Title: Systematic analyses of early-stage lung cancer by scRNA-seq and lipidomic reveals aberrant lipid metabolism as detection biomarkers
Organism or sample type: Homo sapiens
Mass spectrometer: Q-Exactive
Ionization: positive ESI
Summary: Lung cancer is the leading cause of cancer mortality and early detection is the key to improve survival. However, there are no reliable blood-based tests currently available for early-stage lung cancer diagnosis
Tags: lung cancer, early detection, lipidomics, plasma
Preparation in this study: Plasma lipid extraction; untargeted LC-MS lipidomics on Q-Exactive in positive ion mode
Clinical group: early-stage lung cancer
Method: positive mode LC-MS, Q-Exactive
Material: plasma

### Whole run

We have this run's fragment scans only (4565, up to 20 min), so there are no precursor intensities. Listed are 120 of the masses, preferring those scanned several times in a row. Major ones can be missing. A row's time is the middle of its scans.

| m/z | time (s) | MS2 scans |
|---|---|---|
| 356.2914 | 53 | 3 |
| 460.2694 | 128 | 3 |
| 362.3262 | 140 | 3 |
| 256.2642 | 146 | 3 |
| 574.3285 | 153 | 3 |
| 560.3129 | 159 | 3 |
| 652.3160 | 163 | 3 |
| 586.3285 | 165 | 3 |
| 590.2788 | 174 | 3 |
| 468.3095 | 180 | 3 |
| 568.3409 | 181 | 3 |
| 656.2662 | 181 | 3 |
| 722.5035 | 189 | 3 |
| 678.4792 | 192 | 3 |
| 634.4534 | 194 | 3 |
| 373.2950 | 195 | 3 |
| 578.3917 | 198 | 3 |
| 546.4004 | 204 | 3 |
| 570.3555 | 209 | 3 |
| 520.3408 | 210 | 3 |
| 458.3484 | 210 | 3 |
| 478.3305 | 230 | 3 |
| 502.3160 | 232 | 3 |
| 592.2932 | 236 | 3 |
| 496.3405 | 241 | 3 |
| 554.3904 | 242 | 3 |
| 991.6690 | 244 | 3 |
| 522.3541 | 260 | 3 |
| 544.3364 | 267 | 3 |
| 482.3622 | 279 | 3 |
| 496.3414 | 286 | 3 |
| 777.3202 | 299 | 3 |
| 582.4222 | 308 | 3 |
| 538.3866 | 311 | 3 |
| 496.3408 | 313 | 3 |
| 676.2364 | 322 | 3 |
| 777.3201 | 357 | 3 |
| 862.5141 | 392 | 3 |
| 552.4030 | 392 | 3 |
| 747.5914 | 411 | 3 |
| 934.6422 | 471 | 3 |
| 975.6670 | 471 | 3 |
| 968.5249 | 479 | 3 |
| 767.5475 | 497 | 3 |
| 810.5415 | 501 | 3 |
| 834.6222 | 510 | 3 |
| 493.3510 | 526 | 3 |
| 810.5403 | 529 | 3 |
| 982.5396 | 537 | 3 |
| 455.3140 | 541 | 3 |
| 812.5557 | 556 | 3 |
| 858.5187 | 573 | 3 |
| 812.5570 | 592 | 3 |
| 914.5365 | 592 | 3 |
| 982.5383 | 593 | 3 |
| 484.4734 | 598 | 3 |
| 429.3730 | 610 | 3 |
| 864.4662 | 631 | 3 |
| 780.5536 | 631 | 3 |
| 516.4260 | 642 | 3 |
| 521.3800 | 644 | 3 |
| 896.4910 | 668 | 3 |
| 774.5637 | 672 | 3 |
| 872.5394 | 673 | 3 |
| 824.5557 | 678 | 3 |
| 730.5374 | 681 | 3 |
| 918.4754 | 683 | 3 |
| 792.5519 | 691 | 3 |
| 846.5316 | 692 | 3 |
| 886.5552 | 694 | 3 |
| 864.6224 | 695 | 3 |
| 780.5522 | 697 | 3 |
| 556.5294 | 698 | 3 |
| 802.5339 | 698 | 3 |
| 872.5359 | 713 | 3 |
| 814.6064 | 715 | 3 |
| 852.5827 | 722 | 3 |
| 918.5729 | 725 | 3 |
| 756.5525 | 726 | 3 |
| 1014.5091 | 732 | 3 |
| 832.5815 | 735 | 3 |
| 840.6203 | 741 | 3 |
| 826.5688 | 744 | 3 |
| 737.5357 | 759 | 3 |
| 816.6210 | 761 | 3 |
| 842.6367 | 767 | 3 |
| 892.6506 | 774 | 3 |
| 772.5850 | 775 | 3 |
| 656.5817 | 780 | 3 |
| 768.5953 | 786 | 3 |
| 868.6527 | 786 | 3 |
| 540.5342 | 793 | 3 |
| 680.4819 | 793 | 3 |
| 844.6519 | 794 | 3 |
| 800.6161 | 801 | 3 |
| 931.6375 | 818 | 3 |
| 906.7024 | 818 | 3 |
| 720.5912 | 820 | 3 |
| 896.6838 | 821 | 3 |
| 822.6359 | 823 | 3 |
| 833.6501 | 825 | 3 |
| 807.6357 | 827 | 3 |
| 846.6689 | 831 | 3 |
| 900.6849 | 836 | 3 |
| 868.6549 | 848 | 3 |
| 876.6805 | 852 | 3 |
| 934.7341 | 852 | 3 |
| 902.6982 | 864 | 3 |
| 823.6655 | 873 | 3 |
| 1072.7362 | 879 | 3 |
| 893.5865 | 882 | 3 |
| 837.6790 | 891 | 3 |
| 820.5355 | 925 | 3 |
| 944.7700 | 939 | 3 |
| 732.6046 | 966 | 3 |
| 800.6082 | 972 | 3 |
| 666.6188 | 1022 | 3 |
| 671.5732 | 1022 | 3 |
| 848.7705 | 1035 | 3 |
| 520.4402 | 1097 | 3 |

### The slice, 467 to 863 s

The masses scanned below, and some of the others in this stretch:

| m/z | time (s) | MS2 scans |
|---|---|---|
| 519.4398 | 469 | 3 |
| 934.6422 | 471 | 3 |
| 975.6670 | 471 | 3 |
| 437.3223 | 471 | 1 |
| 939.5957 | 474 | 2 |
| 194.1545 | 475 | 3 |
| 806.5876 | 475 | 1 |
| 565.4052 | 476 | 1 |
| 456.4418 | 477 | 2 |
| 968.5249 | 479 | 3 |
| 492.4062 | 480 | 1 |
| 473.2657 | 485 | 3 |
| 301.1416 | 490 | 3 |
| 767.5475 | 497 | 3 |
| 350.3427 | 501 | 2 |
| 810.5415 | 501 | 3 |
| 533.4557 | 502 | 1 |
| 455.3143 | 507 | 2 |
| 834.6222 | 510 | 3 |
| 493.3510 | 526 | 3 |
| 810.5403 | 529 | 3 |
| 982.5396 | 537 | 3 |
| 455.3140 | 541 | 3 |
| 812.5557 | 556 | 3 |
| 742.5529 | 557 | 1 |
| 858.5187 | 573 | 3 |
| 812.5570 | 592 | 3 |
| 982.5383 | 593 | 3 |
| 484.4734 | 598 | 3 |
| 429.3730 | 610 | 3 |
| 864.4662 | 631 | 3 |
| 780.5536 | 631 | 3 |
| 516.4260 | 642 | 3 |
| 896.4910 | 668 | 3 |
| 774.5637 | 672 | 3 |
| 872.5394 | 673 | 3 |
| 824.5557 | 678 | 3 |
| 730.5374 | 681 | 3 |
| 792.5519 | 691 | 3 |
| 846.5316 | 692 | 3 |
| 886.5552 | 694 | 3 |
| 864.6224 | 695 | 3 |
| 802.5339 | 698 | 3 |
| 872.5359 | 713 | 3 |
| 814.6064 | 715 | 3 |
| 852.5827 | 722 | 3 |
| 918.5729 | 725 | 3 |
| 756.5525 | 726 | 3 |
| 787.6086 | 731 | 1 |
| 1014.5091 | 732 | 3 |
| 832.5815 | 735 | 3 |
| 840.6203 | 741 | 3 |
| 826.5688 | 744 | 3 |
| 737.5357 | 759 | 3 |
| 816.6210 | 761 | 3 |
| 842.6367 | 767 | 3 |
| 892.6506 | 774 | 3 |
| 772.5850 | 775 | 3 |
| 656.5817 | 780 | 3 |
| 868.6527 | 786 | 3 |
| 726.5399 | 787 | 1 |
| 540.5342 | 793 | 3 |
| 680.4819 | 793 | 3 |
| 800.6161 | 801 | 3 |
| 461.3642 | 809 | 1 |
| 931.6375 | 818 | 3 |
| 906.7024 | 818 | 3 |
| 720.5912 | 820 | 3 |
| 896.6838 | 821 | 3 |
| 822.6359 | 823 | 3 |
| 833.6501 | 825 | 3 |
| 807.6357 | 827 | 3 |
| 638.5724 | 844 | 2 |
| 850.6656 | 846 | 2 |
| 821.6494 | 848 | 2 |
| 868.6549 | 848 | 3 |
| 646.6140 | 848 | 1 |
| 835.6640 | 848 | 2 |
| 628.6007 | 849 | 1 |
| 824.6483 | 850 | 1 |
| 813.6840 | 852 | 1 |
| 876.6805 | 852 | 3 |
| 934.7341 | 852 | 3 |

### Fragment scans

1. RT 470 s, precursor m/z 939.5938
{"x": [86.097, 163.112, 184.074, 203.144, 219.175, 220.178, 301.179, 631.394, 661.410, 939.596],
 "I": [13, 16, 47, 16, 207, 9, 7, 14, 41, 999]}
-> Tentatively CC(C)(C)c1cc(CCC(=O)OCC(CO)(COC(=O)CCc2cc(C(C)(C)C)c(O)c(C(C)(C)C)c2)COC(=O)CCc2cc(C(C)(C)C)c(O)c(C(C)(C)C)c2)cc(C(C)(C)C)c1O (C56H84O10, [M+Na]+).
Ranked candidates for C56H84O10 [M+Na]+:
CC(C)(C)c1cc(CCC(=O)OCC(CO)(COC(=O)CCc2cc(C(C)(C)C)c(O)c(C(C)(C)C)c2)COC(=O)CCc2cc(C(C)(C)C)c(O)c(C(C)(C)C)c2)cc(C(C)(C)C)c1O: 0.61
something else: 0.39
Peak formulas, by exact mass:
163.112 C11H15O+
203.144 C14H19O+
939.596 C56H84NaO10+ precursor

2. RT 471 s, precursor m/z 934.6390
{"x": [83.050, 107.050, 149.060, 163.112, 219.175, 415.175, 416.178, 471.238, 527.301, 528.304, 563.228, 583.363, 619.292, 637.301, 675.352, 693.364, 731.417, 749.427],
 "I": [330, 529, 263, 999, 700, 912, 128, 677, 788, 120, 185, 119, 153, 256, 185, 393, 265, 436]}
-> Appears at about the same time as scan 1, and the two masses fit one molecule, C56H84O10, as [M+Na]+ there and [M+NH4]+ here. Likely CC(C)(C)c1cc(CCC(=O)OCC(CO)(COC(=O)CCc2cc(C(C)(C)C)c(O)c(C(C)(C)C)c2)COC(=O)CCc2cc(C(C)(C)C)c(O)c(C(C)(C)C)c2)cc(C(C)(C)C)c1O (C56H84O10, [M+NH4]+).
Ranked candidates for C56H84O10 [M+NH4]+:
CC(C)(C)c1cc(CCC(=O)OCC(CO)(COC(=O)CCc2cc(C(C)(C)C)c(O)c(C(C)(C)C)c2)COC(=O)CCc2cc(C(C)(C)C)c(O)c(C(C)(C)C)c2)cc(C(C)(C)C)c1O: 0.75
something else: 0.25
Peak formulas, by exact mass:
83.050 C5H7O+
107.050 C7H7O+ hydroxybenzyl
149.060 C9H9O2+
163.112 C11H15O+
219.175 C15H23O+
415.175 C23H27O7+
527.301 C31H43O7+
583.363 C35H51O7+
637.301 C36H45O10+
693.364 C40H53O10+
749.427 C44H61O10+

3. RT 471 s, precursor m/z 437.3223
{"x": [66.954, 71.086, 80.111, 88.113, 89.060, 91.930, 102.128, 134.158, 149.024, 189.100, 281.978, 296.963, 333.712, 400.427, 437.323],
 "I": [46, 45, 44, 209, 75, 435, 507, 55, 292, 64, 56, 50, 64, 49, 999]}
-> Low-mass fragments fit 102.128 C6H16N+, 89.060 C4H9O2+, 88.113 C5H14N+, 71.086 C5H11+. No formula scored well. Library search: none.

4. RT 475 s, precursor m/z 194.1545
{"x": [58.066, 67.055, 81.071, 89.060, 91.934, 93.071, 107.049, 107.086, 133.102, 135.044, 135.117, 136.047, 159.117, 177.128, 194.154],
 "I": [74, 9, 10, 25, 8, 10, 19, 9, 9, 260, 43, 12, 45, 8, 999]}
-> Likely formula C12H19NO ([M+H]+, ion C12H20NO+).

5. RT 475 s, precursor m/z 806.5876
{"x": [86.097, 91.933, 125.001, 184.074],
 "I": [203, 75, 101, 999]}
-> A weak lead: PC 35:1;O2, C43H84NO10P, [M+H]+.
Peak formulas, by exact mass:
86.097 C5H12N+
125.001 C2H6O4P+

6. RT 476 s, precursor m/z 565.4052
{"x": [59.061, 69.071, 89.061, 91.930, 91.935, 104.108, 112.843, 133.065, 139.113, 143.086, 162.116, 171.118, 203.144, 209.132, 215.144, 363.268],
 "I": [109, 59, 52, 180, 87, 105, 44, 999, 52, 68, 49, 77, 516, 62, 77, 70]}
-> Likely Canthaxanthin (Euglenanone), CC(C=CC=C(C)C=CC1=C(C)C(=O)CCC1(C)C)=CC=CC=C(C)C=CC=C(C)C=CC1=C(C)C(=O)CCC1(C)C (C40H52O2, [M+H]+). Class: Prenol lipids.
Ranked candidates for C40H52O2 [M+H]+:
Canthaxanthin (Euglenanone), CC(C=CC=C(C)C=CC1=C(C)C(=O)CCC1(C)C)=CC=CC=C(C)C=CC=C(C)C=CC1=C(C)C(=O)CCC1(C)C: 0.76
CC(C=CC=C(C)C=CC1=CC(=O)C(C)CC1(C)C)=CC=CC=C(C)C=CC=C(C)C=CC1=C(C)C(=O)CCC1(C)C: 0.05
something else: 0.19
Peak formulas, by exact mass:
69.071 C5H9+
133.065 C9H9O+
139.113 C9H15O+
143.086 C11H11+
171.118 C13H15+
203.144 C14H19O+
209.132 C16H17+
215.144 C15H19O+
363.268 C26H35O+

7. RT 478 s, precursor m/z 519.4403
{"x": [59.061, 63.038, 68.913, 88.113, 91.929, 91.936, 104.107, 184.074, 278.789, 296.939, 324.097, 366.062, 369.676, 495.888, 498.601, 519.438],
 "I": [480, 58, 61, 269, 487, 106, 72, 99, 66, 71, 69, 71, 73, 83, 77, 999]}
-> Composition C31H60NaO4+; not identified further. Another ion of the same compound would help confirm this. Some main peaks are unassigned, so the spectrum may be mixed.

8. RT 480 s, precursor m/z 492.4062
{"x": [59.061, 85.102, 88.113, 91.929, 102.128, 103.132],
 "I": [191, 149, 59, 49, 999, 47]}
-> Best ion formula, uncertain: C30H54NO4+.
Peak formulas, by exact mass:
85.102 C6H13+
88.113 C5H14N+
102.128 C6H16N+

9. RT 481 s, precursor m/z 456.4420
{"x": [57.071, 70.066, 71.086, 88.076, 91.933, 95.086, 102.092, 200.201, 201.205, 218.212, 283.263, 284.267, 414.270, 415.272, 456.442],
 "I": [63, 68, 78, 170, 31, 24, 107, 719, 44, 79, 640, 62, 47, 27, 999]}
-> Best ion formula, uncertain: C28H58NO3+.
Peak formulas, by exact mass:
57.071 C4H9+
71.086 C5H11+
200.201 C12H26NO+
218.212 C12H28NO2+
283.263 C18H35O2+
456.442 C28H58NO3+ precursor

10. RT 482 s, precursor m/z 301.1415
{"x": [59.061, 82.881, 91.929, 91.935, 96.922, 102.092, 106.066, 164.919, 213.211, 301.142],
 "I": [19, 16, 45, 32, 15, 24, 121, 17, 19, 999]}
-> Low-mass fragments fit 106.066 C7H8N+, 59.061 C2H7N2+. No formula scored well. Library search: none.

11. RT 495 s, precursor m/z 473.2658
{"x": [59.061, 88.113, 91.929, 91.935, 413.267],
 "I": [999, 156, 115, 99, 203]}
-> Low-mass fragments fit 88.113 C5H14N+, 59.061 C2H7N2+. Candidate ion formulas, none certain: C26H37N2O6+, score 0.11. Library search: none.

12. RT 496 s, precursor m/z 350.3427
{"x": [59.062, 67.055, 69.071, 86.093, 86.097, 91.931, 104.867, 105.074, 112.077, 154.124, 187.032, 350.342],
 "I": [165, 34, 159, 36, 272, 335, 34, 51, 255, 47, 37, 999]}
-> Composition C23H44NO+; not identified further. Class: Piperidines.
Peak formulas, by exact mass:
67.055 C5H7+
69.071 C5H9+
86.097 C5H12N+
112.077 C6H10NO+
154.124 C9H16NO+
350.342 C23H44NO+ precursor

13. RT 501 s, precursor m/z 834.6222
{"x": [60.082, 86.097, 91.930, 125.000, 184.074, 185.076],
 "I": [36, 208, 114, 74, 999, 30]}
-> A weak lead: PC 37:1;O2, C45H88NO10P, [M+H]+.
Peak formulas, by exact mass:
86.097 C5H12N+
125.000 C2H6O4P+

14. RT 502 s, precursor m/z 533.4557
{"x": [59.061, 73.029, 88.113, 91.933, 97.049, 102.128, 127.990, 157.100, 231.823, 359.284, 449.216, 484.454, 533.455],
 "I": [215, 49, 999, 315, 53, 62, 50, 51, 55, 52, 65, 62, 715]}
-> Composition C32H62NaO4+; not identified further. Another ion of the same compound would help confirm this. Some main peaks are unassigned, so the spectrum may be mixed.

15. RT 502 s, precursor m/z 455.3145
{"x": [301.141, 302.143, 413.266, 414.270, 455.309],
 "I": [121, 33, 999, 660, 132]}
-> Best ion formula, uncertain: C27H44NaO4+.
Ranked candidates for C27H44O4 [M+Na]+:
1-O-hexadecyl 2-O-propan-2-yl benzene-1,2-dicarboxylate, CCCCCCCCCCCCCCCCOC(=O)c1ccccc1C(=O)OC(C)C: 0.29
something else: 0.71
Peak formulas, by exact mass:
301.141 C16H22NaO4+
413.266 C24H38NaO4+

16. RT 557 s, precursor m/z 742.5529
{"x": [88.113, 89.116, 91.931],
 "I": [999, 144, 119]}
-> Best ion formula, uncertain: C50H73NNaO2+.
Peak formulas, by exact mass:
88.113 C5H14N+

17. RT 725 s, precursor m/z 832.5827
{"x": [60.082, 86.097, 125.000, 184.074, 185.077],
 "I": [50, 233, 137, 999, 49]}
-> Composition C46H84NNaO8P+; not identified further. Class: Glycerophospholipids. Another ion of the same compound would help confirm this.
Peak formulas, by exact mass:
60.082 C3H10N+
86.097 C5H12N+

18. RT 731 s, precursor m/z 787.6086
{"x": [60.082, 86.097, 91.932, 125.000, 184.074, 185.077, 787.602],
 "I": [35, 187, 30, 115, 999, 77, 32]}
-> Best ion formula, uncertain: C44H85NO8P+. Class: Glycerophospholipids. What was isolated is the M+1 isotope of that ion.

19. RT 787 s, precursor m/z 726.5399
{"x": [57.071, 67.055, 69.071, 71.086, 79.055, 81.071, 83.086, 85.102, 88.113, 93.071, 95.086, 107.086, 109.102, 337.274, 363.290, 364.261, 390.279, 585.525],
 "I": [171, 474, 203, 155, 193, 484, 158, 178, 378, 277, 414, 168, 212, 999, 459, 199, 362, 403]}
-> Composition C41H77NO7P+; not identified further. Class: Glycerophospholipids.
Peak formulas, by exact mass:
57.071 C4H9+
67.055 C5H7+
69.071 C5H9+
71.086 C5H11+
79.055 C6H7+
81.071 C6H9+
83.086 C6H11+
85.102 C6H13+
88.113 C5H14N+
93.071 C7H9+
95.086 C7H11+
107.086 C8H11+
109.102 C8H13+
337.274 C21H37O3+
363.290 C23H39O3+
364.261 C18H39NO4P+
585.525 C39H69O3+

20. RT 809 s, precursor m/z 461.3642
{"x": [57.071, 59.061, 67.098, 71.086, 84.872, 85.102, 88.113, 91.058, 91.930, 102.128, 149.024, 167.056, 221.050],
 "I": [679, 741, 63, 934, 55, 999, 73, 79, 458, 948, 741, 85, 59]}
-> Composition C29H49O4+; not identified further.
Peak formulas, by exact mass:
57.071 C4H9+
71.086 C5H11+
85.102 C6H13+
149.024 C8H5O3+

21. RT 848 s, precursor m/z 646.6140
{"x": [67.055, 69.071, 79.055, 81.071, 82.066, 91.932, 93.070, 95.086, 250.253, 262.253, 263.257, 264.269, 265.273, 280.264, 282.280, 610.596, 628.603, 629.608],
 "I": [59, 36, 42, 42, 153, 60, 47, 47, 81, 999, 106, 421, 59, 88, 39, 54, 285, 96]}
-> ceramide; Cer 42:3;O2; C42H79NO3; [M+H]+.
Peak formulas, by exact mass:
67.055 C5H7+
79.055 C6H7+
81.071 C6H9+
82.066 C5H8N+
93.070 C7H9+
95.086 C7H11+
250.253 C17H32N+
262.253 C18H32N+
264.269 C18H34N+
280.264 C18H34NO+
610.596 C42H76NO+
628.603 C42H78NO2+

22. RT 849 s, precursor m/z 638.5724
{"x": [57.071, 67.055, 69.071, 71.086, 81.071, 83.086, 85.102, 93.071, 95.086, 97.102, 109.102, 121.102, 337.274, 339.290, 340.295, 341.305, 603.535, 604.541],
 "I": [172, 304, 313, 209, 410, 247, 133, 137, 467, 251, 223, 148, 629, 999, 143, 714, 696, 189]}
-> diacylglycerol; DG 36:2; C39H72O5; [M+NH4]+.
Peak formulas, by exact mass:
57.071 C4H9+
67.055 C5H7+
69.071 C5H9+
71.086 C5H11+
81.071 C6H9+
83.086 C6H11+
85.102 C6H13+
93.071 C7H9+
95.086 C7H11+
97.102 C7H13+
109.102 C8H13+
121.102 C9H13+
337.274 C21H37O3+
339.290 C21H39O3+
341.305 C21H41O3+
603.535 C39H71O4+

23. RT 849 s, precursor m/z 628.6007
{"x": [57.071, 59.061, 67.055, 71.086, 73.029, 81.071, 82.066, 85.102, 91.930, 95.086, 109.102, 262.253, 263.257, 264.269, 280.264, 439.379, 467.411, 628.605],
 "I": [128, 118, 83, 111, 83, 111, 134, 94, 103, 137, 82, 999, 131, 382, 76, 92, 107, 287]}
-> Appears at about the same time as scan 21, and the two masses fit one molecule, C42H79NO3, as [M+H]+ there and [M+H-H2O]+ here. The ion is then C42H78NO2+.
Peak formulas, by exact mass:
57.071 C4H9+
67.055 C5H7+
71.086 C5H11+
73.029 C3H5O2+
81.071 C6H9+
82.066 C5H8N+
85.102 C6H13+
95.086 C7H11+
109.102 C8H13+
262.253 C18H32N+
264.269 C18H34N+
280.264 C18H34NO+
628.605 C42H78NO2+ precursor

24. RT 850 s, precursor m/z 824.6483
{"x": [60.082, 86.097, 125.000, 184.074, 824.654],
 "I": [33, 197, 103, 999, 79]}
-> Lipid: PC O-40:4 (C48H90NO7P, [M+H]+).
Peak formulas, by exact mass:
86.097 C5H12N+
125.000 C2H6O4P+
824.654 C48H91NO7P+ precursor

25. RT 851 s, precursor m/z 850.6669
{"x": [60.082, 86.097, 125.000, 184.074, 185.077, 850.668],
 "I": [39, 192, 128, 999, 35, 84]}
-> ether phosphatidylcholine; PC O-42:5; C50H92NO7P; [M+H]+. Only the total of carbons and double bonds is known.
Peak formulas, by exact mass:
86.097 C5H12N+
125.000 C2H6O4P+
850.668 C50H93NO7P+ precursor

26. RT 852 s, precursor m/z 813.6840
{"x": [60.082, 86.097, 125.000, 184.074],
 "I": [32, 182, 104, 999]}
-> sphingomyelin; SM 42:2;O2; C47H93N2O6P; [M+H]+.
Peak formulas, by exact mass:
86.097 C5H12N+

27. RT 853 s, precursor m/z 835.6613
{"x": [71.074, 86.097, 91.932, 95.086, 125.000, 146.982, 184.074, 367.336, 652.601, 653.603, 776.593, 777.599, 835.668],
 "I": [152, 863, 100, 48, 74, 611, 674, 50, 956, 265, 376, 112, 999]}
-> Appears at about the same time as scan 26, and together they fit one molecule, C47H93N2O6P, as [M+H]+ there and [M+Na]+ here. Lipid SM 42:2;O2 (C47H93N2O6P, [M+Na]+); chains and positions are not fixed.
Peak formulas, by exact mass:
86.097 C5H12N+
95.086 C7H11+
776.593 C44H84NNaO6P+
835.668 C47H93N2NaO6P+ precursor

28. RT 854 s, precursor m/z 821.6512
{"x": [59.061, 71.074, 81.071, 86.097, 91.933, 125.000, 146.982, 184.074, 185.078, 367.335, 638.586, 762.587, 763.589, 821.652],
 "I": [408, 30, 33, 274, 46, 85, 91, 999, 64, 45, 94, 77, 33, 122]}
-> Composition C46H91N2NaO6P+; not identified further. Class: Sphingolipids.
Peak formulas, by exact mass:
59.061 C2H7N2+
86.097 C5H12N+
762.587 C43H82NNaO6P+
821.652 C46H91N2NaO6P+ precursor

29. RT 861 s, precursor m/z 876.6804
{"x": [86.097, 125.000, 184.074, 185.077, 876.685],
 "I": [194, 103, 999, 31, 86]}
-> [M+H]+ of PC O-44:6, C52H94NO7P (rule-based lipid annotation).
Peak formulas, by exact mass:
86.097 C5H12N+
125.000 C2H6O4P+
876.685 C52H95NO7P+ precursor

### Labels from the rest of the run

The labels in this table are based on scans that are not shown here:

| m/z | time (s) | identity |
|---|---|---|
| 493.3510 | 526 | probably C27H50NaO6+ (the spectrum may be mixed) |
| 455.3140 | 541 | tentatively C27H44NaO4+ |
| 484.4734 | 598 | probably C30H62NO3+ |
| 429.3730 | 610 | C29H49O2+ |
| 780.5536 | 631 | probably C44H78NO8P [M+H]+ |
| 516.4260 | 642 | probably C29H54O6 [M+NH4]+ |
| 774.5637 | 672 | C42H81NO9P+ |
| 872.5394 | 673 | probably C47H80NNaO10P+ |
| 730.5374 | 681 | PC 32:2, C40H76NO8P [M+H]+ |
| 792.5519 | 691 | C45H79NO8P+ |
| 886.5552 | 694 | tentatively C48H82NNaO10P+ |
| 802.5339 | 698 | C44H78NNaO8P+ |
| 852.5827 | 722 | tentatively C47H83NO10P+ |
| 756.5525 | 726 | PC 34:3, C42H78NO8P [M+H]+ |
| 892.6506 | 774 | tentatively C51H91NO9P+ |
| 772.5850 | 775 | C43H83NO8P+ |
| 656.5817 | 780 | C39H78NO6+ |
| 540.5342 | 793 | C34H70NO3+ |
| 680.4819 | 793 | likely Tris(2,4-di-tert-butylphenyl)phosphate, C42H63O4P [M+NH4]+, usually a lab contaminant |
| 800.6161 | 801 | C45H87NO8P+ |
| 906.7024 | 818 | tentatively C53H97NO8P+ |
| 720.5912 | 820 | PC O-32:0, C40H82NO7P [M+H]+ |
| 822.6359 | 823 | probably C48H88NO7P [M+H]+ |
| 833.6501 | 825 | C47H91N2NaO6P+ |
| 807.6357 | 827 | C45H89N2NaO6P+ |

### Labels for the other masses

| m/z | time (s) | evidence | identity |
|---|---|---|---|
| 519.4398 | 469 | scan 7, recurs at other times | probably C31H60NaO4+ (the spectrum may be mixed) (perhaps background, or a peak's tail) |
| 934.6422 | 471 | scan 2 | likely CC(C)(C)c1cc(CCC(=O)OCC(CO)(COC(=O)CCc2cc(C(C)(C)C)c(O)c(C(C)(C)C)c2)COC(=O)CCc2cc(C(C)(C)C)c(O)c(C(C)(C)C)c2)cc(C(C)(C)C)c1O, C56H84O10 [M+NH4]+, usually a lab contaminant |
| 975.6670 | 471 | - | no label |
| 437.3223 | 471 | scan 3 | no label |
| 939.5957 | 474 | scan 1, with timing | probably [M+Na]+ of the molecule that gives 934.6422 (C56H84O10), usually a lab contaminant |
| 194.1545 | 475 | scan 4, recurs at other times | probably C12H19NO [M+H]+ (perhaps background, or a peak's tail) |
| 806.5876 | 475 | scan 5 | tentatively PC 35:1;O2, C43H84NO10P [M+H]+ |
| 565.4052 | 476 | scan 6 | likely Canthaxanthin (Euglenanone), C40H52O2 [M+H]+ |
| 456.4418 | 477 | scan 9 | tentatively C28H58NO3+ |
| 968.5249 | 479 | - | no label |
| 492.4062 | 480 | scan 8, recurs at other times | tentatively C30H54NO4+ (perhaps background, or a peak's tail) |
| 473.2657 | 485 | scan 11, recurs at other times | no label (perhaps background, or a peak's tail) |
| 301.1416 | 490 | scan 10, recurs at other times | no label (perhaps background, or a peak's tail) |
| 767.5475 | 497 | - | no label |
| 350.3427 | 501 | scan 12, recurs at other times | C23H44NO+ (perhaps background, or a peak's tail) |
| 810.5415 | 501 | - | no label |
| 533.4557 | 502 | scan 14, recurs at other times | probably C32H62NaO4+ (the spectrum may be mixed) (perhaps background, or a peak's tail) |
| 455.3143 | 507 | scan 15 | tentatively C27H44NaO4+ |
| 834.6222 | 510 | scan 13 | tentatively PC 37:1;O2, C45H88NO10P [M+H]+ |
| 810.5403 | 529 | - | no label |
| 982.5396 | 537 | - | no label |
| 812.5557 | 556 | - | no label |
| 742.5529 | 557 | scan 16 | tentatively C50H73NNaO2+ |
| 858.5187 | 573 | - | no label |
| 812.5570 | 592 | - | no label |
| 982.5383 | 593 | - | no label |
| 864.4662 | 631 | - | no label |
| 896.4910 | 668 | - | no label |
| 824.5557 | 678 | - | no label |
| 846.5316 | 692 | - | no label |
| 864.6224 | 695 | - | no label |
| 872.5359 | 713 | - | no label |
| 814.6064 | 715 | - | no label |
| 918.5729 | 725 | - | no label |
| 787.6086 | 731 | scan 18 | perhaps an isotope peak of C44H85NO8P+ |
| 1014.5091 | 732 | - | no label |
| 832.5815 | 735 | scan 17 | probably C46H84NNaO8P+ |
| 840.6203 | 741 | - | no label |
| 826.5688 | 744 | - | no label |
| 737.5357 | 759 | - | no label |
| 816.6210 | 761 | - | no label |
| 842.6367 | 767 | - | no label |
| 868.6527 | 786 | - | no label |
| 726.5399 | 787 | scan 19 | C41H77NO7P+ |
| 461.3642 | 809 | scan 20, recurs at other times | C29H49O4+ (perhaps background, or a peak's tail) |
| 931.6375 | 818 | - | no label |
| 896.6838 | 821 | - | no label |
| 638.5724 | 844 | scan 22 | DG 36:2, C39H72O5 [M+NH4]+ |
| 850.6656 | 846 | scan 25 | PC O-42:5, C50H92NO7P [M+H]+ |
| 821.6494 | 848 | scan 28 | C46H91N2NaO6P+ |
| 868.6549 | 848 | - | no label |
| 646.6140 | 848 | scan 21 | Cer 42:3;O2, C42H79NO3 [M+H]+ |
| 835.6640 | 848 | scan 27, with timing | probably [M+Na]+ of the molecule that gives 813.6840 (SM 42:2;O2) |
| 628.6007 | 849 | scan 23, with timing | probably [M+H-H2O]+ of the molecule that gives 646.6140 (Cer 42:3;O2) |
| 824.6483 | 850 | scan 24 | PC O-40:4, C48H90NO7P [M+H]+ |
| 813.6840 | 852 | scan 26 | SM 42:2;O2, C47H93N2O6P [M+H]+ |
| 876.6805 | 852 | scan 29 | PC O-44:6, C52H94NO7P [M+H]+ |
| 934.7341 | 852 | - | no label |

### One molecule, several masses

- At 471 s, 2 masses probably come from one molecule, likely CC(C)(C)c1cc(CCC(=O)OCC(CO)(COC(=O)CCc2cc(C(C)(C)C)c(O)c(C(C)(C)C)c2)COC(=O)CCc2cc(C(C)(C)C)c(O)c(C(C)(C)C)c2)cc(C(C)(C)C)c1O (C56H84O10), usually a lab contaminant: 934.6422 [M+NH4]+ and 939.5957 [M+Na]+.
- At 848 s, 2 masses probably come from one molecule, Cer 42:3;O2 (C42H79NO3): 646.6140 [M+H]+ and 628.6007 [M+H-H2O]+.
- At 852 s, 2 masses probably come from one molecule, SM 42:2;O2 (C47H93N2O6P): 813.6840 [M+H]+ and 835.6640 [M+Na]+.